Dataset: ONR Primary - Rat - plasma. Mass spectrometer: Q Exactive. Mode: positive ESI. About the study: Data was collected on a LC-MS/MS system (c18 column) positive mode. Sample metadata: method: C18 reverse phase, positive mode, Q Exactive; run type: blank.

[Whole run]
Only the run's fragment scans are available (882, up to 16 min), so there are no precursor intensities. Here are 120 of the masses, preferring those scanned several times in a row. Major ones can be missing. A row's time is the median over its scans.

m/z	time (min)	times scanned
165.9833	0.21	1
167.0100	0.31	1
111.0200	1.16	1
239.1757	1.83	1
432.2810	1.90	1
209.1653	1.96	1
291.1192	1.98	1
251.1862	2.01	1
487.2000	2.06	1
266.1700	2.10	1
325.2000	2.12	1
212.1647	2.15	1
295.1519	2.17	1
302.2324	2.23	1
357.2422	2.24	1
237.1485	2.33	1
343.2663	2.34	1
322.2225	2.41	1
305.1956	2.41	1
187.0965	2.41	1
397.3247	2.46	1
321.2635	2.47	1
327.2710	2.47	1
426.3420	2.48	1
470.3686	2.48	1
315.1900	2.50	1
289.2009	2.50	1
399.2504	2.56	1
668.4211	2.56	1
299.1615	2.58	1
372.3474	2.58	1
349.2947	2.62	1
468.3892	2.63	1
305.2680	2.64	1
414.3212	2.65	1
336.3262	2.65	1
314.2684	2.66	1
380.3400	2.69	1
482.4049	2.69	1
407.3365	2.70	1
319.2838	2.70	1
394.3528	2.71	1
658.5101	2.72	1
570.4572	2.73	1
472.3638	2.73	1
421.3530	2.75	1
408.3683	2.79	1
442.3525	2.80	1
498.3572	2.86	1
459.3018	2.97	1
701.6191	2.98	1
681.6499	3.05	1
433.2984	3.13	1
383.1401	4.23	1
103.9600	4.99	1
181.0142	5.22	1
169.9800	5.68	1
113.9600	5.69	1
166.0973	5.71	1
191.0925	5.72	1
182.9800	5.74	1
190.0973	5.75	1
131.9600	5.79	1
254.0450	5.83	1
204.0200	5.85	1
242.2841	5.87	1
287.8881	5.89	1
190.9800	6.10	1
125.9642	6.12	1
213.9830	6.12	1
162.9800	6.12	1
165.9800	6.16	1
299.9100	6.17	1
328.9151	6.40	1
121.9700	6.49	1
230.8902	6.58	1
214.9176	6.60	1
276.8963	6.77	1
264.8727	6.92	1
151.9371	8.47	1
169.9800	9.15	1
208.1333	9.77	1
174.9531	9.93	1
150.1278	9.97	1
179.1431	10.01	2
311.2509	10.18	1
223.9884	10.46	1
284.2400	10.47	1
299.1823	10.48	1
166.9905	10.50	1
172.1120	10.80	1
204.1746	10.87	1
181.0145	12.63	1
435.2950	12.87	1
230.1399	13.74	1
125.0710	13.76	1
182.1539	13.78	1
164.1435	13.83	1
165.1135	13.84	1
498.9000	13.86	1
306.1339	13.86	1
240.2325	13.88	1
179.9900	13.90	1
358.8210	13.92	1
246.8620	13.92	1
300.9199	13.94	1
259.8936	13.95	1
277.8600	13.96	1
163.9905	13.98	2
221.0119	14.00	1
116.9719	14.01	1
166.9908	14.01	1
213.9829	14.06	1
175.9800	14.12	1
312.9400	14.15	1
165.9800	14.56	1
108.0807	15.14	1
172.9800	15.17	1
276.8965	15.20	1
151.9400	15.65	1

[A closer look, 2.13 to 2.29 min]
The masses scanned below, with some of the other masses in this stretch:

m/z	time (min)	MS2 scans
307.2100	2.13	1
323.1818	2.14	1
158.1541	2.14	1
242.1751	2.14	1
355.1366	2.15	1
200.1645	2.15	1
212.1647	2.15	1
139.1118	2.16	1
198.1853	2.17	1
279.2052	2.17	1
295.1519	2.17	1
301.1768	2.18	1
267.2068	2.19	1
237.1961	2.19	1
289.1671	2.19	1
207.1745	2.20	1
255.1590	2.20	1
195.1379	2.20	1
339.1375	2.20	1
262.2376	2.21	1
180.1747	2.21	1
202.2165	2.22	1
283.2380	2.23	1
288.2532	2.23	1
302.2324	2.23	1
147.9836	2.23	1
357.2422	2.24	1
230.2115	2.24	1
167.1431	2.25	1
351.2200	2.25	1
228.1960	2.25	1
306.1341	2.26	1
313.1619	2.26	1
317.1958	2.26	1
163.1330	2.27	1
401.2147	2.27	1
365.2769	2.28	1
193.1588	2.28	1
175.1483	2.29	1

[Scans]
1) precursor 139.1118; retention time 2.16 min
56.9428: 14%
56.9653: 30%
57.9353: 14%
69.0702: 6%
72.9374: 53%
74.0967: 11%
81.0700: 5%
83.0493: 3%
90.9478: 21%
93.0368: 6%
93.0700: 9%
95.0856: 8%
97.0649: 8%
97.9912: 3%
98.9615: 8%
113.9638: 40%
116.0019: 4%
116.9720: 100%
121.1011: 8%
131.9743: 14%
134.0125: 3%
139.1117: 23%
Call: Tentative composition C9H15O+. This spectrum alone may not be enough to confirm it. Some main peaks are unassigned, so the spectrum may be mixed.

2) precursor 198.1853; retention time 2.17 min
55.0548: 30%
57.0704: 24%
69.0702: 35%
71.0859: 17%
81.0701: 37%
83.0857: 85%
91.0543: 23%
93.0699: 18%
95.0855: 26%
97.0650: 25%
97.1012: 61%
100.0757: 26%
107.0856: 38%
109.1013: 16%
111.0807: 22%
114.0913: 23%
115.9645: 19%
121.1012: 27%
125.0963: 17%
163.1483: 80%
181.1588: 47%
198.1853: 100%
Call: The ion is C12H24NO+.
Fragment ions: 55.0548 C4H7+; 57.0704 C4H9+; 69.0702 C5H9+; 71.0859 C5H11+; 81.0701 C6H9+; 83.0857 C6H11+; 91.0543 C7H7+; 93.0699 C7H9+; 95.0855 C7H11+; 97.0650 C6H9O+; 97.1012 C7H13+; 100.0757 C5H10NO+; 107.0856 C8H11+; 109.1013 C8H13+; 111.0807 C7H11O+; 114.0913 C6H12NO+; 121.1012 C9H13+; 125.0963 C8H13O+; 163.1483 C12H19+; 181.1588 C12H21O+; 198.1853 C12H24NO+ (precursor)

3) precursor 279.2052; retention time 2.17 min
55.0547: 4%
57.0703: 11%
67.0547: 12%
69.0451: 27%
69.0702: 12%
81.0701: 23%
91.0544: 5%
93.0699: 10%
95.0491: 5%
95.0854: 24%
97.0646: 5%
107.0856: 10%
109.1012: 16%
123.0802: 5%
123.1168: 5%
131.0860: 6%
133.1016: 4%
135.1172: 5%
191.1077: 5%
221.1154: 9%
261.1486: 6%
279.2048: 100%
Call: Low-mass fragments fit 135.1172 C10H15+, 133.1016 C10H13+, 131.0860 C10H11+, 123.1168 C9H15+, 109.1012 C8H13+, 107.0856 C8H11+, 95.0854 C7H11+, 93.0699 C7H9+, 91.0544 C7H7+, 81.0701 C6H9+, 69.0702 C5H9+, 69.0451 C3H5N2+, 67.0547 C5H7+, 57.0703 C4H9+, 55.0547 C4H7+. Commonly read as 91.0544 (benzyl or tropylium), though other structures fit. Formula candidates: C16H27N2O2+, score 0.13. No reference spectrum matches.

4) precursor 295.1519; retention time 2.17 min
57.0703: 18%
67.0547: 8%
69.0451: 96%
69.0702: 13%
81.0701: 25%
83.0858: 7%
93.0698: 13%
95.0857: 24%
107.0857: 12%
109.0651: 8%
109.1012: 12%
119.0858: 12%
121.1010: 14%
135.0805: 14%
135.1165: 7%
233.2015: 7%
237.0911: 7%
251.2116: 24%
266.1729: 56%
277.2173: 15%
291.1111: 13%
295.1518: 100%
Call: Low-mass fragments fit 135.1165 C10H15+, 121.1010 C9H13+, 119.0858 C9H11+, 109.1012 C8H13+, 109.0651 C7H9O+, 107.0857 C8H11+, 95.0857 C7H11+, 93.0698 C7H9+, 83.0858 C6H11+, 81.0701 C6H9+, 69.0702 C5H9+, 69.0451 C3H5N2+, 67.0547 C5H7+, 57.0703 C4H9+. Formula: undetermined. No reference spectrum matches.

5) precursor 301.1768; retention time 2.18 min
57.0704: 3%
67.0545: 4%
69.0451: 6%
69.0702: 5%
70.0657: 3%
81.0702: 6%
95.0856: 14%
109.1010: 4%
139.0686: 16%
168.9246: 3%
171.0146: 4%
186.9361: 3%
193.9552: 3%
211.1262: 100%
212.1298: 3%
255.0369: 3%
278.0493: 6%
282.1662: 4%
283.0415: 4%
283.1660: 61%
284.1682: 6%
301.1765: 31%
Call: Losses from the precursor: H2O to 283.1660. Low-mass fragments fit 95.0856 C7H11+, 81.0702 C6H9+, 69.0451 C3H5N2+. Formula: undetermined. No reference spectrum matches.

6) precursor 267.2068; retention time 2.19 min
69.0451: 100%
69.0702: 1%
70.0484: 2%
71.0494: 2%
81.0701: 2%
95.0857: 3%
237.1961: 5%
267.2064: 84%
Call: Likely formula C15H26N2O2 ([M+H]+, ion C15H27N2O2+).
Fragment ions: 69.0451 C3H5N2+; 237.1961 C14H25N2O+; 267.2064 C15H27N2O2+ (precursor)
Chance of each structure for C15H26N2O2 [M+H]+: 12-imidazol-1-yldodecanoic acid, O=C(O)CCCCCCCCCCCn1ccnc1 41%; other 59%

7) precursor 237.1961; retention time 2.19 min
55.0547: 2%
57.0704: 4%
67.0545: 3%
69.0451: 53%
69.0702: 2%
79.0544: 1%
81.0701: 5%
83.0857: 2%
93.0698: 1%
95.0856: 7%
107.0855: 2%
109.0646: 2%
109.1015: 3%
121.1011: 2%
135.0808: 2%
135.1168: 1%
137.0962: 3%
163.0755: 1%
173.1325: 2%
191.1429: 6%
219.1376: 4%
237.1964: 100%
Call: Likely formula C14H24N2O ([M+H]+, ion C14H25N2O+).
Fragment ions: 57.0704 C4H9+; 67.0545 C5H7+; 69.0451 C3H5N2+; 69.0702 C5H9+; 81.0701 C6H9+; 83.0857 C6H11+; 95.0856 C7H11+; 109.1015 C8H13+; 137.0962 C9H13O+; 191.1429 C13H19O+; 237.1964 C14H25N2O+ (precursor)

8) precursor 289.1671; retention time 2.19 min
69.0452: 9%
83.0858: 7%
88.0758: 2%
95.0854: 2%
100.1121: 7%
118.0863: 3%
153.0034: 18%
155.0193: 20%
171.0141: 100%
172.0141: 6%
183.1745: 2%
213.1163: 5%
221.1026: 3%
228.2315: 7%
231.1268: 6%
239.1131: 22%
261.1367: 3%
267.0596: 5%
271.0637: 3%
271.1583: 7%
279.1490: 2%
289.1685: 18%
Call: Low-mass fragments fit 100.1121 C6H14N+, 83.0858 C6H11+, 69.0452 C3H5N2+. Formula: undetermined. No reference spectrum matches.

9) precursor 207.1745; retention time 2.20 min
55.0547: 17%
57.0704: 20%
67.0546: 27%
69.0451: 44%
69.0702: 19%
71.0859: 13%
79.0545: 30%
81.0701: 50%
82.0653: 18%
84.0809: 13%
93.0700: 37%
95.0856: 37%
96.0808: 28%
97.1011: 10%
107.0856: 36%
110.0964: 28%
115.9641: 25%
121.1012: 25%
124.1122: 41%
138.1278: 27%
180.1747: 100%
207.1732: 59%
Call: Low-mass fragments fit 138.1278 C9H16N+, 121.1012 C9H13+, 107.0856 C8H11+, 97.1011 C7H13+, 95.0856 C7H11+, 93.0700 C7H9+, 81.0701 C6H9+, 79.0545 C6H7+, 71.0859 C5H11+, 69.0702 C5H9+, 67.0546 C5H7+, 57.0704 C4H9+, 55.0547 C4H7+. Formula: undetermined. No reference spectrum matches.

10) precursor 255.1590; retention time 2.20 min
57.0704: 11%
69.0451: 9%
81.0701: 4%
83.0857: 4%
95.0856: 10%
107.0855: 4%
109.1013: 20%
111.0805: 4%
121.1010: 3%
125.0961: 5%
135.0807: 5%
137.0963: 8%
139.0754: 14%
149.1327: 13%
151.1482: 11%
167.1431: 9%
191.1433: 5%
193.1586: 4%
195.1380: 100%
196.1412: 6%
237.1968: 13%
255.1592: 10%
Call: The ion is C14H23O4+.
Fragment ions: 57.0704 C4H9+; 81.0701 C6H9+; 83.0857 C6H11+; 95.0856 C7H11+; 107.0855 C8H11+; 109.1013 C8H13+; 111.0805 C7H11O+; 125.0961 C8H13O+; 135.0807 C9H11O+; 137.0963 C9H13O+; 139.0754 C8H11O2+; 149.1327 C11H17+; 151.1482 C11H19+; 167.1431 C11H19O+; 191.1433 C13H19O+; 193.1586 C13H21O+; 195.1380 C12H19O2+; 255.1592 C14H23O4+ (precursor)

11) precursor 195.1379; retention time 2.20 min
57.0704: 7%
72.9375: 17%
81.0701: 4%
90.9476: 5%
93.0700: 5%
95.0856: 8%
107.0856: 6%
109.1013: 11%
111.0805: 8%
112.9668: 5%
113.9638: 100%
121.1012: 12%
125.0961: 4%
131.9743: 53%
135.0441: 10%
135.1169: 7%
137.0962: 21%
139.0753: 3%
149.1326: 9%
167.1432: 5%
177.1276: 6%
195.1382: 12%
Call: The ion is C12H19O2+. Some main peaks are unassigned, so the spectrum may be mixed.

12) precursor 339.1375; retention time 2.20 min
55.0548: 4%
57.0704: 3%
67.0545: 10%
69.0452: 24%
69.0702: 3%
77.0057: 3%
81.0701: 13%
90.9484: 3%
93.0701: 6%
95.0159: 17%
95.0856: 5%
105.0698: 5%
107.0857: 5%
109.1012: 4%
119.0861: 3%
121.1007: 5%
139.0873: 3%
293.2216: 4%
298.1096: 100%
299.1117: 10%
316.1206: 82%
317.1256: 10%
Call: Low-mass fragments fit 95.0856 C7H11+, 93.0701 C7H9+, 81.0701 C6H9+, 69.0452 C3H5N2+, 67.0545 C5H7+. Formula: undetermined. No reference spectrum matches.

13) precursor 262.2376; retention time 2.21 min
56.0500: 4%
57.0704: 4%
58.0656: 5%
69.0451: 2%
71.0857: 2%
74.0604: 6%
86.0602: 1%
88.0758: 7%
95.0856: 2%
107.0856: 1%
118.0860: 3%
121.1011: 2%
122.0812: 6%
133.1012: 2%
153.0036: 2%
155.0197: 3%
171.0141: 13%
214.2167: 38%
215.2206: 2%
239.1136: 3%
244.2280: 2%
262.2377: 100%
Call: Tentatively N,N-bis(2-hydroxyethyl)decan-1-amine oxide, CCCCCCCCCC[N+]([O-])(CCO)CCO or a related isomer (C14H31NO3, [M+H]+).
Fragment ions: 56.0500 C3H6N+; 57.0704 C4H9+; 58.0656 C3H8N+; 71.0857 C5H11+; 74.0604 C3H8NO+; 88.0758 C4H10NO+; 95.0856 C7H11+; 118.0860 C5H12NO2+; 121.1011 C9H13+; 122.0812 C4H12NO3+; 133.1012 C10H13+; 214.2167 C13H28NO+; 244.2280 C14H30NO2+; 262.2377 C14H32NO3+ (precursor)

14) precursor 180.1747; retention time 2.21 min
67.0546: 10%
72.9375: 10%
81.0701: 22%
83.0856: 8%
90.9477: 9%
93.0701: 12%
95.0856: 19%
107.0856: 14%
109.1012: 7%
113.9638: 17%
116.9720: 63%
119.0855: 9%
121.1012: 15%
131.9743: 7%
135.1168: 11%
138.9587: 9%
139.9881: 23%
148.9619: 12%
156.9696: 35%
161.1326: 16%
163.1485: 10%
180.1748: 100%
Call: Tentative composition C12H22N+. This spectrum alone may not be enough to confirm it.

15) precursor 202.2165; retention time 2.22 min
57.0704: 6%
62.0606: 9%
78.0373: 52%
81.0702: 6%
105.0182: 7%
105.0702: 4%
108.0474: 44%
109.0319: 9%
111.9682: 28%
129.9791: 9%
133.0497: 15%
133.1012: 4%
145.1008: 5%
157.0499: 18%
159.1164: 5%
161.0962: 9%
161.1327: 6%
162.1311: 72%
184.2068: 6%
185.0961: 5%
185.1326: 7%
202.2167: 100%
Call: Tentative composition C12H28NO+.

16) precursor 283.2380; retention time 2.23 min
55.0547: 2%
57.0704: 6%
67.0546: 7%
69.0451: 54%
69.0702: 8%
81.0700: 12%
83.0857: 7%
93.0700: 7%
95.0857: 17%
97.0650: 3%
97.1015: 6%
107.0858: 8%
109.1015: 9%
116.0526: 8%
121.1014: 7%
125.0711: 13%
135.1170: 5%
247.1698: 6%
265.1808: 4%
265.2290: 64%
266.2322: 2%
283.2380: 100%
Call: The ion is C16H31N2O2+.
Fragment ions: 57.0704 C4H9+; 67.0546 C5H7+; 69.0451 C3H5N2+; 69.0702 C5H9+; 81.0700 C6H9+; 83.0857 C6H11+; 93.0700 C7H9+; 95.0857 C7H11+; 97.0650 C6H9O+; 97.1015 C7H13+; 107.0858 C8H11+; 109.1015 C8H13+; 121.1014 C9H13+; 125.0711 C6H9N2O+; 135.1170 C10H15+; 265.2290 C16H29N2O+; 283.2380 C16H31N2O2+ (precursor)

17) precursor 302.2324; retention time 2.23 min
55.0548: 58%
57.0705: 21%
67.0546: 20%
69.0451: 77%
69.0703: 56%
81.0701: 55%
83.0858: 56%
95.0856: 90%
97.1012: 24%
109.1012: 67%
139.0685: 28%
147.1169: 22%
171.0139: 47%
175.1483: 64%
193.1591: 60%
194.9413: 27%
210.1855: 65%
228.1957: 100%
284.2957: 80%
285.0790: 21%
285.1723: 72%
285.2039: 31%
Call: Tentative composition C16H32NO4+.
Fragment ions: 55.0548 C4H7+; 57.0705 C4H9+; 67.0546 C5H7+; 69.0703 C5H9+; 81.0701 C6H9+; 83.0858 C6H11+; 95.0856 C7H11+; 97.1012 C7H13+; 109.1012 C8H13+; 147.1169 C11H15+; 175.1483 C13H19+; 193.1591 C13H21O+; 210.1855 C13H24NO+; 228.1957 C13H26NO2+

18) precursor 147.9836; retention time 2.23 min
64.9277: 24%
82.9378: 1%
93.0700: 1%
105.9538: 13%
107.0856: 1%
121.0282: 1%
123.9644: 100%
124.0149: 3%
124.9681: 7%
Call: Reads as inorganic or metal-containing ion.

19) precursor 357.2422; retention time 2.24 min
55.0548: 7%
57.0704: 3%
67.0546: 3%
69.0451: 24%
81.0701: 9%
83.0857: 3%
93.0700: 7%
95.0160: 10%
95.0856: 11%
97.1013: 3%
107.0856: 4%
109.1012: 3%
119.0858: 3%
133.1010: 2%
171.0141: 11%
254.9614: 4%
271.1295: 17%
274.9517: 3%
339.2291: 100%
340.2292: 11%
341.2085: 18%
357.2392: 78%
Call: Low-mass fragments fit 95.0856 C7H11+, 93.0700 C7H9+, 81.0701 C6H9+, 69.0451 C3H5N2+, 55.0548 C4H7+. Formula: undetermined. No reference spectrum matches.

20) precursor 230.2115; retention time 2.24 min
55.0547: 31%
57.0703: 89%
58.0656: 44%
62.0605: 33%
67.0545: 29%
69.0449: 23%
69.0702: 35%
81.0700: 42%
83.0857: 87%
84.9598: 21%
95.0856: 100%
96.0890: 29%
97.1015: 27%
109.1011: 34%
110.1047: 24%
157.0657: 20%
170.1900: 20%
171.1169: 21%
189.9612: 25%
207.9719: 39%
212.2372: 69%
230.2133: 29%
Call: The ion is C13H28NO2+.
Fragment ions: 55.0547 C4H7+; 57.0703 C4H9+; 58.0656 C3H8N+; 62.0605 C2H8NO+; 67.0545 C5H7+; 69.0702 C5H9+; 81.0700 C6H9+; 83.0857 C6H11+; 95.0856 C7H11+; 97.1015 C7H13+; 109.1011 C8H13+; 170.1900 C11H24N+; 230.2133 C13H28NO2+ (precursor)

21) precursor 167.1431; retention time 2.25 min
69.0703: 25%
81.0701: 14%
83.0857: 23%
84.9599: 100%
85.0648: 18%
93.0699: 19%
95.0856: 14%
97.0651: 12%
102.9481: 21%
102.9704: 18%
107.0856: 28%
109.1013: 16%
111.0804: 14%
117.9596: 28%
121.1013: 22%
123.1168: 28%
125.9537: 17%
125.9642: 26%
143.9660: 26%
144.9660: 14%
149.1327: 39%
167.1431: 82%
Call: The ion is C11H19O+.

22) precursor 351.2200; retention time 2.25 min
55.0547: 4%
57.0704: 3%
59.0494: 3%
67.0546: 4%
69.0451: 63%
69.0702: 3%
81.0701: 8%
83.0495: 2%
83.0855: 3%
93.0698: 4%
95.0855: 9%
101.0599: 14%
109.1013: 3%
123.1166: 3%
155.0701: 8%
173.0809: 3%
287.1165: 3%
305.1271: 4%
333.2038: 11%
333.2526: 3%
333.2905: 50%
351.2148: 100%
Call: Low-mass fragments fit 95.0855 C7H11+, 93.0698 C7H9+, 83.0855 C6H11+, 81.0701 C6H9+, 69.0451 C3H5N2+, 67.0546 C5H7+, 55.0547 C4H7+. Formula: undetermined. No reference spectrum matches.

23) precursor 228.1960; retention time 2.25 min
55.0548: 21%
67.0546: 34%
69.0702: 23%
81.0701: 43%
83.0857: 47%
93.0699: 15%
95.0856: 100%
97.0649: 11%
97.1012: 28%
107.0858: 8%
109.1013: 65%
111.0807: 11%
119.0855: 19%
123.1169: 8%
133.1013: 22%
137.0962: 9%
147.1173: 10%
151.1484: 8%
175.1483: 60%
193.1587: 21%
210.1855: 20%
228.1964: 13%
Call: The ion is C13H26NO2+. Likely class: Fatty Acyls.
Fragment ions: 55.0548 C4H7+; 67.0546 C5H7+; 69.0702 C5H9+; 81.0701 C6H9+; 83.0857 C6H11+; 93.0699 C7H9+; 95.0856 C7H11+; 97.0649 C6H9O+; 97.1012 C7H13+; 107.0858 C8H11+; 109.1013 C8H13+; 111.0807 C7H11O+; 119.0855 C9H11+; 123.1169 C9H15+; 133.1013 C10H13+; 147.1173 C11H15+; 151.1484 C11H19+; 175.1483 C13H19+; 193.1587 C13H21O+; 210.1855 C13H24NO+; 228.1964 C13H26NO2+ (precursor)

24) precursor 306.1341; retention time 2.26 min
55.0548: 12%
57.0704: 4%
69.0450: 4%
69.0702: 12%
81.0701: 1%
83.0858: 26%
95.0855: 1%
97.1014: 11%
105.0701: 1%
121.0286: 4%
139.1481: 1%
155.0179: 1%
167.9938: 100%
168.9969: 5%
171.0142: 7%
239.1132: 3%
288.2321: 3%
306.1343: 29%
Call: Tentative composition C17H24NS2+.
Fragment ions: 55.0548 C4H7+; 57.0704 C4H9+; 69.0702 C5H9+; 83.0858 C6H11+; 97.1014 C7H13+; 167.9938 C7H6NS2+; 306.1343 C17H24NS2+ (precursor)

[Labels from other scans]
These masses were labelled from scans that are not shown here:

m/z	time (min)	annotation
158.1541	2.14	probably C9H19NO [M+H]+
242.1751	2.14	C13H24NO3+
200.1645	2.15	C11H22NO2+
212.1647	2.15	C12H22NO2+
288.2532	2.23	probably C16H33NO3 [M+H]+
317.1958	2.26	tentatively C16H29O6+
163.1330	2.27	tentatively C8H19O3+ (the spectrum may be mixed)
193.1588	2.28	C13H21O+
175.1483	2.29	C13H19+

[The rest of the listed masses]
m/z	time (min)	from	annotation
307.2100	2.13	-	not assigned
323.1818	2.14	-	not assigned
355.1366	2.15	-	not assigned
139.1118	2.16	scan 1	tentatively C9H15O+ (the spectrum may be mixed)
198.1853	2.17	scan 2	C12H24NO+
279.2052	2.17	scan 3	not assigned
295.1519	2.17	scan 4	not assigned
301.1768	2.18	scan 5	not assigned
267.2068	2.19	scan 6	probably C15H26N2O2 [M+H]+
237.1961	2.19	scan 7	probably C14H24N2O [M+H]+
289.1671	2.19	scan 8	not assigned
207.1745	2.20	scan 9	not assigned
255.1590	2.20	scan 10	C14H23O4+
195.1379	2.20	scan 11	probably C12H19O2+ (the spectrum may be mixed)
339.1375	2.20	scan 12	not assigned
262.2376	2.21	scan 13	tentatively N,N-bis(2-hydroxyethyl)decan-1-amine oxide or an isomer, C14H31NO3 [M+H]+, usually a lab contaminant
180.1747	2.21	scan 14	tentatively C12H22N+
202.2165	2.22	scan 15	tentatively C12H28NO+
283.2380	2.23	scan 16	C16H31N2O2+
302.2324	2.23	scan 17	tentatively C16H32NO4+
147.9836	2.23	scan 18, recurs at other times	probably an inorganic or metal-containing ion (perhaps background, or a peak's tail)
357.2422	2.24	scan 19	not assigned
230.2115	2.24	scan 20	C13H28NO2+
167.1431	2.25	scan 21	probably C11H19O+
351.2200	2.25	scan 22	not assigned
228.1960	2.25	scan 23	C13H26NO2+
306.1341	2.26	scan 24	tentatively C17H24NS2+
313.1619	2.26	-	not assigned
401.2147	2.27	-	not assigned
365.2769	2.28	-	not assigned